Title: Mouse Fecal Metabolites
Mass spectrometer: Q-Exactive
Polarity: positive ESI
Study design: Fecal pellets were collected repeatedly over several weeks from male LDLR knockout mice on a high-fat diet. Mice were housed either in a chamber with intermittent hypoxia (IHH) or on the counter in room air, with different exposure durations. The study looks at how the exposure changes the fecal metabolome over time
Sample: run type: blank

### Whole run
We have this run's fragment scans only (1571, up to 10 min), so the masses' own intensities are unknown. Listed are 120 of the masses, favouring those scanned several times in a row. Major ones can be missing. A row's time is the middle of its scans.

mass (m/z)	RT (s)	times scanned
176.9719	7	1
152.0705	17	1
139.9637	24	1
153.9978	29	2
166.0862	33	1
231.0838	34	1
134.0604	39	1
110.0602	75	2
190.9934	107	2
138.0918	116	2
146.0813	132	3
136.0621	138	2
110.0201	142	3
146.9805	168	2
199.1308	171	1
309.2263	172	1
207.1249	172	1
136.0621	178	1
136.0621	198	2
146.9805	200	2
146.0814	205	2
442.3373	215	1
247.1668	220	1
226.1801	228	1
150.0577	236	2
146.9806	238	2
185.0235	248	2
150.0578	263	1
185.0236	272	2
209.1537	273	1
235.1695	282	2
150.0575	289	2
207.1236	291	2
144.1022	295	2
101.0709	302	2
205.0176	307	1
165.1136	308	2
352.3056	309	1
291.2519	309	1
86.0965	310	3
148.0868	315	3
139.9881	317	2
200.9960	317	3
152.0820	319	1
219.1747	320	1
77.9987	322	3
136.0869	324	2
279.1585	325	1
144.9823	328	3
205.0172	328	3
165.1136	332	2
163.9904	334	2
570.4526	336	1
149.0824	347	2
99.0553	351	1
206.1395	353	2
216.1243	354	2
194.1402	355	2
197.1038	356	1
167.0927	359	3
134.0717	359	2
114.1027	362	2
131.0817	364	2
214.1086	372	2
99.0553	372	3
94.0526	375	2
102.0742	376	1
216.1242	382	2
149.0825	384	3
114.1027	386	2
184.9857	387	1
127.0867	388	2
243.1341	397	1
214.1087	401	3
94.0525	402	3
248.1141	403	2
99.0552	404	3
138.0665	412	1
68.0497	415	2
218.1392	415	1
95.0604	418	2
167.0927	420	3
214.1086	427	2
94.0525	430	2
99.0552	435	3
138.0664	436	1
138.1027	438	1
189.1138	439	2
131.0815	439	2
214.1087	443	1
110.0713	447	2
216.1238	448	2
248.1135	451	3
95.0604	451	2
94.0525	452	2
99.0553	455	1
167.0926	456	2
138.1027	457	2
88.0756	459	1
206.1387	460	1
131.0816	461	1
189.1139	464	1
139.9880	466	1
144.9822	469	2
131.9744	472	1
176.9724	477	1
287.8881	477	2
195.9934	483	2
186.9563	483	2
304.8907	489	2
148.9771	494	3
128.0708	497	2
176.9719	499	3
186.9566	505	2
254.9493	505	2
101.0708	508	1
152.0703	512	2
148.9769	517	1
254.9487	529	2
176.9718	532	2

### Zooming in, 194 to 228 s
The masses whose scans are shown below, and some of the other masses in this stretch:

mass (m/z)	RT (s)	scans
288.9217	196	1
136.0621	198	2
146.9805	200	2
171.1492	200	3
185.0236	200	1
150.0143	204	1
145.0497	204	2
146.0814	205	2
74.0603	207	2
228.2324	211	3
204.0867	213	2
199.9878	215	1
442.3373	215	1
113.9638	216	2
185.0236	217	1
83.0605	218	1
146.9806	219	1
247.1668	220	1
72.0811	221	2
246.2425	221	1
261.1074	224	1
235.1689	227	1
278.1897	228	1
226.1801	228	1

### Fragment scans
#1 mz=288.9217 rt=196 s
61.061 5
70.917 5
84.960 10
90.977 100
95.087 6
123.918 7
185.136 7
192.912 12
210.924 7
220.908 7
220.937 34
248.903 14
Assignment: Likely inorganic or metal-containing ion.

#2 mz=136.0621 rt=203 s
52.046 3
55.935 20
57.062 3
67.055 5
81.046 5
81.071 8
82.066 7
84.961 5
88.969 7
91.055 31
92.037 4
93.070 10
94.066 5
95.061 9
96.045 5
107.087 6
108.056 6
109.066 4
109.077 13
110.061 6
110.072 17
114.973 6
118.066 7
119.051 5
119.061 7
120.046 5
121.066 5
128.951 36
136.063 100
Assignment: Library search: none. Formula: undetermined. Low-mass fragments fit 95.061 C5H7N2+, 94.066 C6H8N+, 91.055 C7H7+, 82.066 C5H8N+, 81.046 C4H5N2+, 67.055 C5H7+. Possible markers: 91.055 (benzyl or tropylium).

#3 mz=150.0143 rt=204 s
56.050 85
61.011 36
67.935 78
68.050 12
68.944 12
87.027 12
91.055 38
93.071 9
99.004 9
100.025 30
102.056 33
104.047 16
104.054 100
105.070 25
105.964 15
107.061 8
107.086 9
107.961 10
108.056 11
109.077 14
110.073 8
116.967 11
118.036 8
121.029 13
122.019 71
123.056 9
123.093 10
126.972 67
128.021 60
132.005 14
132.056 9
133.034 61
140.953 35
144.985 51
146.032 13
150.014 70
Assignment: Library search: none. Formula: undetermined. Losses from the precursor: H2O to 132.005, CO to 122.019.

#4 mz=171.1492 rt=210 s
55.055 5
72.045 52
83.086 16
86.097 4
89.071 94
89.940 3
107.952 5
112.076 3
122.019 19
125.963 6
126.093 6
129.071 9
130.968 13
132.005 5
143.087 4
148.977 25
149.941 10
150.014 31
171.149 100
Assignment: Tentatively 3-Cyclohexyl-1,1-dimethylurea, CN(C)C(=O)NC1CCCCC1 (C9H18N2O, [M+H]+).
Fragment ions: m/z 171.149 C9H19N2O+ precursor; m/z 126.093 C7H12NO+ (C2H7N lost); m/z 89.071 C3H9N2O+ (C6H10 lost); m/z 86.097 C5H12N+ (C4H7NO lost); m/z 83.086 C6H11+ (C3H8N2O lost); m/z 72.045 C3H6NO+ (C6H13N lost); m/z 55.055 C4H7+ (C5H12N2O lost)
Chance of each structure for C9H18N2O [M+H]+: 3-Cyclohexyl-1,1-dimethylurea, CN(C)C(=O)NC1CCCCC1, p=0.62; not listed, p=0.38

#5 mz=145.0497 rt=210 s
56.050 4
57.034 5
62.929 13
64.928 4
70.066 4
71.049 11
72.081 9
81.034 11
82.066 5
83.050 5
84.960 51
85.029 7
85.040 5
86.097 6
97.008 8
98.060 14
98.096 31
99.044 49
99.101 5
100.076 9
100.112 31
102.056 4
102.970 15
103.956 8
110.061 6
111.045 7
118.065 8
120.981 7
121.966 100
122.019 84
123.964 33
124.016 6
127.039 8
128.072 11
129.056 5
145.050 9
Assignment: Composition C6H9O4+; not identified further. Much of the strong signal is not assigned to this ion.

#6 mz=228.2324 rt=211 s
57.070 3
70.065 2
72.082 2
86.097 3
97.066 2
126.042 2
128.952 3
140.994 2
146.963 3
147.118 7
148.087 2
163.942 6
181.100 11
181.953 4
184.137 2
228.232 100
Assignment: Composition C14H30NO+; not identified further. This scan alone may not settle the call.

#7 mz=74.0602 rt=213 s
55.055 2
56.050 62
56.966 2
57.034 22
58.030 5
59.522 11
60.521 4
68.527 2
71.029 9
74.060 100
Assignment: C3H8NO+; most likely C3H7NO as [M+H]+. No structure assigned.
Fragment ions: m/z 74.060 C3H8NO+ precursor; m/z 58.030 C2H4NO+ (CH4 lost); m/z 57.034 C3H5O+ (NH3 lost); m/z 56.050 C3H6N+ (H2O lost)
Chance of each structure for C3H7NO [M+H]+: Aminoacetone, CC(=O)CN, p=0.42; Acetone oxime, CC(C)=NO, p=0.06; N-Methylacetamide, CNC(C)=O, p=0.03; 3-Aminopropanal, NCCC=O, p=0.03; not listed, p=0.46

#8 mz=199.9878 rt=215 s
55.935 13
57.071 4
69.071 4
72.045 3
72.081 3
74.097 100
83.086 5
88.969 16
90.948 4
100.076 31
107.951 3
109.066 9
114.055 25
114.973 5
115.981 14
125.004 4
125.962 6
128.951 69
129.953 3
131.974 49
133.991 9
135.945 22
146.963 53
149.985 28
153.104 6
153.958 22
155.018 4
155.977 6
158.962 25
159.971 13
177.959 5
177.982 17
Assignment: Likely inorganic or metal-containing ion.

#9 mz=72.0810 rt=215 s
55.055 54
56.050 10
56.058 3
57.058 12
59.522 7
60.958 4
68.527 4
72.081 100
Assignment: C4H10N+; most likely C4H9N as [M+H]+. No structure assigned.
Fragment ions: m/z 72.081 C4H10N+ precursor; m/z 56.050 C3H6N+ (CH4 lost); m/z 55.055 C4H7+ (NH3 lost)
Chance of each structure for C4H9N [M+H]+: Pyrrolidine, C1CCNC1, p=0.27; cyclopropyl(methanidyl)azanium, [CH2-][NH2+]C1CC1, p=0.06; methanidyl(prop-2-enyl)azanium, C=CC[NH2+][CH2-], p=0.05; 1-methanidylazetidin-1-ium, [CH2-][NH+]1CCC1, p=0.05; N-methylprop-1-en-2-amine, C=C(C)NC, p=0.04; not listed, p=0.53

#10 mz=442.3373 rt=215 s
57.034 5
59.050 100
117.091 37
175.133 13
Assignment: Likely PPG (7), CC(O)COC(C)COC(C)COC(C)COC(C)COC(C)COC(C)CO (C21H44O8, [M+NH4]+). Class: Organooxygen compounds.
Fragment ions: m/z 175.133 C9H19O3+; m/z 117.091 C6H13O2+; m/z 59.050 C3H7O+; m/z 57.034 C3H5O+
Chance of each structure for C21H44O8 [M+NH4]+: PPG (7), CC(O)COC(C)COC(C)COC(C)COC(C)COC(C)COC(C)CO, p=0.85; CC(O)COCC(C)OCC(C)OCC(C)OCC(C)OCC(C)OCC(C)O, p=0.03; not listed, p=0.12

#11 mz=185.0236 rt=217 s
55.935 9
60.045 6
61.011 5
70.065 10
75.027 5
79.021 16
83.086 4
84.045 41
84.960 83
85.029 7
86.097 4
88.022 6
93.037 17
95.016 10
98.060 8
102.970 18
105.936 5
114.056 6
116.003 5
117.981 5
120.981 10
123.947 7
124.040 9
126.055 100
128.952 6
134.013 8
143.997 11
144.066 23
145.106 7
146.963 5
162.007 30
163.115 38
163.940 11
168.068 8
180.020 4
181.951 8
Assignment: Likely inorganic or metal-containing ion. This scan alone may not settle the call.

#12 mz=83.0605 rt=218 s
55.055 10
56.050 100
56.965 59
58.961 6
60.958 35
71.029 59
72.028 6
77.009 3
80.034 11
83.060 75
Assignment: Composition C4H7N2+; not identified further. This scan alone may not settle the call.

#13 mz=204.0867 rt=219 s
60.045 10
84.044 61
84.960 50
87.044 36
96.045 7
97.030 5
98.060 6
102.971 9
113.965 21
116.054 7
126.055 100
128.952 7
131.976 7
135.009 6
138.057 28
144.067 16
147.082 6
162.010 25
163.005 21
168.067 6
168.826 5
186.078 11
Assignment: [M+H-H2O]+ of C8H15NO6; a weak lead is N-acetylglucosamine, CC(=O)NC1C(O)OC(CO)C(O)C1O or something close to it. Class: Organooxygen compounds.
Fragment ions: m/z 168.067 C8H10NO3+ (2 H2O lost); m/z 144.067 C6H10NO3+ (C2H4O2 lost); m/z 126.055 C6H8NO2+ (C2H6O3 lost); m/z 98.060 C5H8NO+ (C3H6O4 lost); m/z 97.030 C5H5O2+ (C3H9NO3 lost); m/z 96.045 C5H6NO+ (C3H8O4 lost); m/z 87.044 C4H7O2+ (C4H7NO3 lost); m/z 84.044 C4H6NO+ (C4H8O4 lost); m/z 60.045 C2H6NO+ (C6H8O4 lost)
Chance of each structure: N-acetylglucosamine, CC(=O)NC1C(O)OC(CO)C(O)C1O as [M+H-H2O]+, p=0.36; N-Acetyl-D-Mannosamine, CC(=O)NC(C=O)C(O)C(O)C(O)CO as [M+H-H2O]+, p=0.04; CC1=NC2C(O1)OC(CO)C(O)C2O as [M+H]+, p=0.03; not listed, p=0.57

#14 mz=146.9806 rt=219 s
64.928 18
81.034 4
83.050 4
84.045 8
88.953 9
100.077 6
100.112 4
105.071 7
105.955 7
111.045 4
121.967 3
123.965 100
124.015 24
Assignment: Likely inorganic or metal-containing ion.

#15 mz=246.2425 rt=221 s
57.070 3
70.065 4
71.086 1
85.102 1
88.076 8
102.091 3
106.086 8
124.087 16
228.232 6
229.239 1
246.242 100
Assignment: Composition C14H32NO2+; not identified further. Class: Fatty Acyls.
Fragment ions: m/z 246.242 C14H32NO2+ precursor; m/z 228.232 C14H30NO+ (H2O lost); m/z 85.102 C6H13+ (C8H19NO2 lost); m/z 71.086 C5H11+ (C9H21NO2 lost); m/z 57.070 C4H9+ (C10H23NO2 lost)

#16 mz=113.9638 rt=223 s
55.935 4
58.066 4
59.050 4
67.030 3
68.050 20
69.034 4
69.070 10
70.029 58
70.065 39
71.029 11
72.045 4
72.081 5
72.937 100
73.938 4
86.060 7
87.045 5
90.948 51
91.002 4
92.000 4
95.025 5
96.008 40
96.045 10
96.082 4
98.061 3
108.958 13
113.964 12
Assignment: Reads as iron adduct ion (FeC2H4NO+).

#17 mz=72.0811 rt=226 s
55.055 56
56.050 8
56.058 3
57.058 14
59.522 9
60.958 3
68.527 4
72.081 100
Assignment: C4H10N+; most likely C4H9N as [M+H]+. No structure assigned. This scan alone may not settle the call.
Fragment ions: m/z 72.081 C4H10N+ precursor; m/z 56.050 C3H6N+ (CH4 lost); m/z 55.055 C4H7+ (NH3 lost)
Chance of each structure: Pyrrolidine, C1CCNC1 as [M+H]+, p=0.38; 1-amino-2-methylpropan-2-ol, CC(C)(O)CN as [M+H-H2O]+, p=0.05; not listed, p=0.57

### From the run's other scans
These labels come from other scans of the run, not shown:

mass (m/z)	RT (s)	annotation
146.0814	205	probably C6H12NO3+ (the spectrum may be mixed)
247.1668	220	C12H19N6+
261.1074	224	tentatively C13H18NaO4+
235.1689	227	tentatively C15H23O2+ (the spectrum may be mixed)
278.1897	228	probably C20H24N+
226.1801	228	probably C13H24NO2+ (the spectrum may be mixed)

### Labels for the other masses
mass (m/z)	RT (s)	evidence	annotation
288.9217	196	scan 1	probably an inorganic or metal-containing ion
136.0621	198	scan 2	unlabelled
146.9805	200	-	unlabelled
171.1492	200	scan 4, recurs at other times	tentatively 3-Cyclohexyl-1,1-dimethylurea, C9H18N2O [M+H]+ (perhaps background, or a peak's tail)
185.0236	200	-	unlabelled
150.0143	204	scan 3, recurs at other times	unlabelled (perhaps background, or a peak's tail)
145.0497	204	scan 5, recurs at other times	probably C6H9O4+ (the spectrum may be mixed) (perhaps background, or a peak's tail)
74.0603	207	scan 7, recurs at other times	probably C3H7NO [M+H]+ (perhaps background, or a peak's tail)
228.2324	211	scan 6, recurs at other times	probably C14H30NO+ (perhaps background, or a peak's tail)
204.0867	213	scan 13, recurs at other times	tentatively N-acetylglucosamine or an isomer, C8H15NO6 [M+H-H2O]+ (perhaps background, or a peak's tail)
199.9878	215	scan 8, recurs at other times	probably an inorganic or metal-containing ion (perhaps background, or a peak's tail)
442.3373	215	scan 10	likely PPG (7), C21H44O8 [M+NH4]+, usually a lab contaminant
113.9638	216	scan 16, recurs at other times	probably an iron adduct ion (perhaps background, or a peak's tail)
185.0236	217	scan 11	probably an inorganic or metal-containing ion
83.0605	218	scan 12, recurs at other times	probably C4H7N2+ (perhaps background, or a peak's tail)
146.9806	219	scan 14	probably an inorganic or metal-containing ion
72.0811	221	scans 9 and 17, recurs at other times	probably C4H9N [M+H]+ (perhaps background, or a peak's tail)
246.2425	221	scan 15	C14H32NO2+